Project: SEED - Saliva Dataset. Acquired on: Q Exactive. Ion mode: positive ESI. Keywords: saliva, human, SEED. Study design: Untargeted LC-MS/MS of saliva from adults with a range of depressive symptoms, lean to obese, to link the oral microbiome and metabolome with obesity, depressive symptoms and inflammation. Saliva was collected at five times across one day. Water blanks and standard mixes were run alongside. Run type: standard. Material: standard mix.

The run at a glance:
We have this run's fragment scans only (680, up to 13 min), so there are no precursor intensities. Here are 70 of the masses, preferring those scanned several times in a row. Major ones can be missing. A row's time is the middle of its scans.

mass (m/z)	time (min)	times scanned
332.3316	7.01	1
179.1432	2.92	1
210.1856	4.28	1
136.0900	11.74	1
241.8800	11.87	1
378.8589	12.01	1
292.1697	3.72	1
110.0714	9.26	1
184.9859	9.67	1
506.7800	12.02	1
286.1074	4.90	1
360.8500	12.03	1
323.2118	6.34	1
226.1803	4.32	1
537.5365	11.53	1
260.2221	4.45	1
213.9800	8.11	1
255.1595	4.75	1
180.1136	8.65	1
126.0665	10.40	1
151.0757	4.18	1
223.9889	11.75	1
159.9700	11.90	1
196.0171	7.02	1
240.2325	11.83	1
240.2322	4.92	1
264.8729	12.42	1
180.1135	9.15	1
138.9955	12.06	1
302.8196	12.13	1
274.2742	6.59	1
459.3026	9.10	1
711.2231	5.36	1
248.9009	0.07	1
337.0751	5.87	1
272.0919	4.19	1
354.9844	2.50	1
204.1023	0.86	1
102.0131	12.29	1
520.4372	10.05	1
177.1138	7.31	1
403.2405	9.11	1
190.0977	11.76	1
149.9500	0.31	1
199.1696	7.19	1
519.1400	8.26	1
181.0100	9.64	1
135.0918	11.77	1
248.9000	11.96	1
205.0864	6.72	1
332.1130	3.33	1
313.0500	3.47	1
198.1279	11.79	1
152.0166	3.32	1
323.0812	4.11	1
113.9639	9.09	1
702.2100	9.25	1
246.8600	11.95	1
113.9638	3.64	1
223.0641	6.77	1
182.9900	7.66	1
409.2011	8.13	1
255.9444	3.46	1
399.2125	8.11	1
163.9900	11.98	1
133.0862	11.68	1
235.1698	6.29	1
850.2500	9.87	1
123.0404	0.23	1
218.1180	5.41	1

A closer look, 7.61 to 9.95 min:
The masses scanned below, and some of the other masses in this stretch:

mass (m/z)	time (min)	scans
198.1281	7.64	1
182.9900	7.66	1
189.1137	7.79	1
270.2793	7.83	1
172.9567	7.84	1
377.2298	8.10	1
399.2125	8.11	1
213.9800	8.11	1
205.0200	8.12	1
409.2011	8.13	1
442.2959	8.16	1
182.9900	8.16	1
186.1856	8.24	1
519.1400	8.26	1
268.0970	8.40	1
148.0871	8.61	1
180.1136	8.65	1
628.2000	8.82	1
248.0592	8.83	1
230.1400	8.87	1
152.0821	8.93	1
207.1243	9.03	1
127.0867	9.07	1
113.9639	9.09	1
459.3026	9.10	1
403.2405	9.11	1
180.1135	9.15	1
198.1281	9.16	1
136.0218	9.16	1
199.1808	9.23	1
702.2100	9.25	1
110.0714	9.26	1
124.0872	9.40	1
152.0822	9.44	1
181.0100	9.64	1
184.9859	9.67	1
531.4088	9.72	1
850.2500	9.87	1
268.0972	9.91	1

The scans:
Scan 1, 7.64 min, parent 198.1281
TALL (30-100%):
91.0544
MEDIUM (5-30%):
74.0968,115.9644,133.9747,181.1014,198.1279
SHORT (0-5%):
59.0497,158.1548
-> The ion is C14H16N+. Class: Benzene and substituted derivatives.
Annotated peaks:
- 91.0544 C7H7+ (loss of C7H9N)
- 181.1014 C14H13+ (loss of NH3)
- 198.1279 C14H16N+ precursor

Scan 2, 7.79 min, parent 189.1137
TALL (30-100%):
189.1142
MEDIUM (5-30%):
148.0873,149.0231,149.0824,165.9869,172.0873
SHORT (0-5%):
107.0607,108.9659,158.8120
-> The ion is C10H13N4+.
Annotated peaks:
- 107.0607 C6H7N2+ (loss of C4H6N2)
- 148.0873 C8H10N3+ (loss of C2H3N)
- 149.0824 C7H9N4+ (loss of C3H4)
- 172.0873 C10H10N3+ (loss of NH3)
- 189.1142 C10H13N4+ precursor

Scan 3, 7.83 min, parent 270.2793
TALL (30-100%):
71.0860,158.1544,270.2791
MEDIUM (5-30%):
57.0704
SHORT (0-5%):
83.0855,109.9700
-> Likely formula C17H35NO ([M+H]+, ion C17H36NO+).
Possible structures for C17H35NO [M+H]+ (probability):
- N,N-bis(2-ethylhexyl)formamide, CCCCC(CC)CN(C=O)CC(CC)CCCC 28%
- N,N-dioctylformamide, CCCCCCCCN(C=O)CCCCCCCC 6%
- N-octylnonanamide, CCCCCCCCNC(=O)CCCCCCCC 4%
- not listed 62%
Annotated peaks:
- 57.0704 C4H9+
- 71.0860 C5H11+ (loss of C12H25NO)
- 83.0855 C6H11+ (loss of C11H25NO)
- 158.1544 C9H20NO+ (loss of C8H16)
- 270.2791 C17H36NO+ precursor

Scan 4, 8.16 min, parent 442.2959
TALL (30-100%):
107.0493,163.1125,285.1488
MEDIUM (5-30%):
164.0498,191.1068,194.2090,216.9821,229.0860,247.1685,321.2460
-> Likely formula C27H36O4 ([M+NH4]+, ion C27H40NO4+). Class: Benzene and substituted derivatives.
Annotated peaks:
- 107.0493 C7H7O+
- 163.1125 C11H15O+
- 191.1068 C12H15O2+
- 229.0860 C14H13O3+
- 247.1685 C16H23O2+ (loss of C11H17NO2)
- 285.1488 C18H21O3+ (loss of C9H19NO)

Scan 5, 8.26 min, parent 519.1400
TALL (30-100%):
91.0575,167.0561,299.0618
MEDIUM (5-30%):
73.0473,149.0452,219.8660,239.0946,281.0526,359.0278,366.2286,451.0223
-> Reads as siloxane background ion.

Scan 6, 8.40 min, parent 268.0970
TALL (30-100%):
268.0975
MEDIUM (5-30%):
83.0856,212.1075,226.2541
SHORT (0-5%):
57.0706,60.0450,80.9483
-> Best ion formula, uncertain: C16H14NO3+.

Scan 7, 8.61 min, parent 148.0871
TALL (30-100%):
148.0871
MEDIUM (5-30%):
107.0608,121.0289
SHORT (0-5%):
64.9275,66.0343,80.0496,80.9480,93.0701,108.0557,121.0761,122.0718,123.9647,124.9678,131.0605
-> The ion is C8H10N3+.
Annotated peaks:
- 66.0343 C4H4N+ (loss of C4H6N2)
- 80.0496 C5H6N+ (loss of C3H4N2)
- 93.0701 C7H9+ (loss of CHN3)
- 107.0608 C6H7N2+ (loss of C2H3N)
- 108.0557 C5H6N3+ (loss of C3H4)
- 121.0761 C7H9N2+ (loss of HCN)
- 122.0718 C6H8N3+ (loss of C2H2)
- 131.0605 C8H7N2+ (loss of NH3)
- 148.0871 C8H10N3+ precursor

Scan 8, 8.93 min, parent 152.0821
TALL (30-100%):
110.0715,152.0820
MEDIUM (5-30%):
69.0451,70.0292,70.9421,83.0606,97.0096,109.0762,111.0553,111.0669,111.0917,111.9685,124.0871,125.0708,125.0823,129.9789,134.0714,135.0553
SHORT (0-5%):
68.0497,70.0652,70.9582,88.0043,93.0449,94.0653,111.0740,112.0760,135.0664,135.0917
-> The ion is C7H10N3O+.
Annotated peaks:
- 69.0451 C3H5N2+ (loss of C4H5NO)
- 70.0292 C3H4NO+ (loss of C4H6N2)
- 70.0652 C4H8N+ (loss of C3H2N2O)
- 83.0606 C4H7N2+ (loss of C3H3NO)
- 93.0449 C5H5N2+ (loss of C2H5NO)
- 94.0653 C6H8N+ (loss of CH2N2O)
- 109.0762 C6H9N2+ (loss of HNCO)
- 110.0715 C5H8N3+ (loss of C2H2O)
- 111.0553 C5H7N2O+ (loss of C2H3N)
- 112.0760 C6H10NO+ (loss of CN2)
- 124.0871 C6H10N3+ (loss of CO)
- 125.0708 C6H9N2O+ (loss of HCN)
- 134.0714 C7H8N3+ (loss of H2O)
- 135.0553 C7H7N2O+ (loss of NH3)
- 152.0820 C7H10N3O+ precursor

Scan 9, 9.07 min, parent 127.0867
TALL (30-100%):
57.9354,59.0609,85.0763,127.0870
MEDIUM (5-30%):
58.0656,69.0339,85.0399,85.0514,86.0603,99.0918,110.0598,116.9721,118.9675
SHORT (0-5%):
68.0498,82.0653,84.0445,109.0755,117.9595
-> Likely formula C6H10N2O ([M+H]+, ion C6H11N2O+).
Possible structures for C6H10N2O [M+H]+ (probability):
- 2,4-dimethyl-4,5-dihydro-1H-pyrimidin-6-one, CC1=NC(C)CC(=O)N1 45%
- 2-methyl-1,4,5,6-tetrahydro-1,3-diazepin-7-one, CC1=NCCCC(=O)N1 6%
- not listed 49%
Annotated peaks:
- 58.0656 C3H8N+ (loss of C3H3NO)
- 59.0609 C2H7N2+ (loss of C4H4O)
- 69.0339 C4H5O+ (loss of C2H6N2)
- 82.0653 C5H8N+ (loss of CH3NO)
- 84.0445 C4H6NO+ (loss of C2H5N)
- 85.0399 C3H5N2O+ (loss of C3H6)
- 85.0763 C4H9N2+ (loss of C2H2O)
- 86.0603 C4H8NO+ (loss of C2H3N)
- 99.0918 C5H11N2+ (loss of CO)
- 109.0755 C6H9N2+ (loss of H2O)
- 110.0598 C6H8NO+ (loss of NH3)
- 127.0870 C6H11N2O+ precursor

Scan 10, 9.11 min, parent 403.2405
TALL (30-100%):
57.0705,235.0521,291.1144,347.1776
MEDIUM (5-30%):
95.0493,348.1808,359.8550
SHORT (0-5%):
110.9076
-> Likely formula C24H35O3P ([M+H]+, ion C24H36O3P+). Class: Benzene and substituted derivatives.
Possible structures for C24H35O3P [M+H]+ (probability):
- CC(C)(C)c1ccc(OP(O)Oc2ccc(C(C)(C)C)cc2C(C)(C)C)cc1 12%
- CC(C)(C)c1ccc(OP(O)Oc2ccccc2C(C)(C)C)c(C(C)(C)C)c1 9%
- CCCCOP(Oc1ccc(C(C)(C)C)cc1)Oc1ccc(C(C)(C)C)cc1 (in silico) 4%
- not listed 75%
Annotated peaks:
- 57.0705 C4H9+
- 235.0521 C12H12O3P+ (loss of C12H24)
- 291.1144 C16H20O3P+ (loss of C8H16)
- 347.1776 C20H28O3P+ (loss of C4H8)

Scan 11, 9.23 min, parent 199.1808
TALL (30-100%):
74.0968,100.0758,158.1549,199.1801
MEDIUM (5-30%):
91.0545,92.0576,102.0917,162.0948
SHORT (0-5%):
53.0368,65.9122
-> The ion is C11H23N2O+. Class: Organic carbonic acids and derivatives.
Annotated peaks:
- 74.0968 C4H12N+ (loss of C7H11NO)
- 91.0545 C7H7+
- 100.0758 C5H10NO+ (loss of C6H13N)
- 102.0917 C5H12NO+ (loss of C6H11N)
- 158.1549 C9H20NO+ (loss of C2H3N)
- 199.1801 C11H23N2O+ precursor

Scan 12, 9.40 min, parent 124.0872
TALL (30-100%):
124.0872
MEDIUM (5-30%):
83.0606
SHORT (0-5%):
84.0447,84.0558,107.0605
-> The ion is C6H10N3+. Class: Diazines.
Annotated peaks:
- 83.0606 C4H7N2+ (loss of C2H3N)
- 84.0558 C3H6N3+ (loss of C3H4)
- 107.0605 C6H7N2+ (loss of NH3)
- 124.0872 C6H10N3+ precursor

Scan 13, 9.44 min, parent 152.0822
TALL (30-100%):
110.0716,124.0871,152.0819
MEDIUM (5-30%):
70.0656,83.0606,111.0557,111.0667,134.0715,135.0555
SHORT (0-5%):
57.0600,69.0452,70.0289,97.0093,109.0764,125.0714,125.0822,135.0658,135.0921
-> The ion is C7H10N3O+.
Annotated peaks:
- 69.0452 C3H5N2+ (loss of C4H5NO)
- 70.0289 C3H4NO+ (loss of C4H6N2)
- 70.0656 C4H8N+ (loss of C3H2N2O)
- 83.0606 C4H7N2+ (loss of C3H3NO)
- 109.0764 C6H9N2+ (loss of HNCO)
- 110.0716 C5H8N3+ (loss of C2H2O)
- 111.0557 C5H7N2O+ (loss of C2H3N)
- 124.0871 C6H10N3+ (loss of CO)
- 125.0714 C6H9N2O+ (loss of HCN)
- 134.0715 C7H8N3+ (loss of H2O)
- 135.0555 C7H7N2O+ (loss of NH3)
- 152.0819 C7H10N3O+ precursor

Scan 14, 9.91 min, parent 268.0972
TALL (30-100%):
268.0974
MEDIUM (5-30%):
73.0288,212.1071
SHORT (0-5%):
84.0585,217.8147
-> The ion is C16H14NO3+.
Annotated peaks:
- 73.0288 C3H5O2+ (loss of C13H9NO)
- 212.1071 C14H14NO+ (loss of C2O2)
- 268.0974 C16H14NO3+ precursor

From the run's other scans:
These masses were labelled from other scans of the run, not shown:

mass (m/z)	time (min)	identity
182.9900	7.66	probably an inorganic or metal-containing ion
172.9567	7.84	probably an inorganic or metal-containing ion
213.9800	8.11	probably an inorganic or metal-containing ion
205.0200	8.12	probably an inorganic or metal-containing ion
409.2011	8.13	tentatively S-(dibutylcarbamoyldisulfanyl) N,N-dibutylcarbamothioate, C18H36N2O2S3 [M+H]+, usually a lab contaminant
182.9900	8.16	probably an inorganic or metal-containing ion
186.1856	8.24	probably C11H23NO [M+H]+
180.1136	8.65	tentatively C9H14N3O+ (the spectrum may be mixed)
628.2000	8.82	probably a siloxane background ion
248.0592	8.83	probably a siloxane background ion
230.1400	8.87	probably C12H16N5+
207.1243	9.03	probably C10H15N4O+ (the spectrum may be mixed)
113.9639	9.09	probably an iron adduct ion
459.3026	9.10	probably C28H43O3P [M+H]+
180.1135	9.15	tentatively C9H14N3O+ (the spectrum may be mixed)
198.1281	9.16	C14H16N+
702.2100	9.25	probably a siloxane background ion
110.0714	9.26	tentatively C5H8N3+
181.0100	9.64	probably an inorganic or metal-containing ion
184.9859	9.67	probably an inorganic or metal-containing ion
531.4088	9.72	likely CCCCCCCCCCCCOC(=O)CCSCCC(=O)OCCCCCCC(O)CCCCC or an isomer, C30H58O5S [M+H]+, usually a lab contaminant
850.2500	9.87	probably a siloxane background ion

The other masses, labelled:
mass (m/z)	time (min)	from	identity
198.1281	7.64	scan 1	C14H16N+
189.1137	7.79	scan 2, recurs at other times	C10H13N4+ (perhaps background, or a peak's tail)
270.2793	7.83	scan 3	probably C17H35NO [M+H]+
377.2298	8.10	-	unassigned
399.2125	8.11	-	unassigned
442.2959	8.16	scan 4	probably C27H36O4 [M+NH4]+
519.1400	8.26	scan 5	probably a siloxane background ion
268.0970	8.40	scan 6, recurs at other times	tentatively C16H14NO3+ (perhaps background, or a peak's tail)
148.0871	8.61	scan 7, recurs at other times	C8H10N3+ (perhaps background, or a peak's tail)
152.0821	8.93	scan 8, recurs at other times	C7H10N3O+ (perhaps background, or a peak's tail)
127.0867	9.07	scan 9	probably C6H10N2O [M+H]+
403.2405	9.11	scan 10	probably C24H35O3P [M+H]+
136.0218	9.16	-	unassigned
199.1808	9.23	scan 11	C11H23N2O+
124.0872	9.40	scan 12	C6H10N3+
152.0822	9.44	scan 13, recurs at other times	C7H10N3O+ (perhaps background, or a peak's tail)
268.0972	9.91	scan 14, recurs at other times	C16H14NO3+ (perhaps background, or a peak's tail)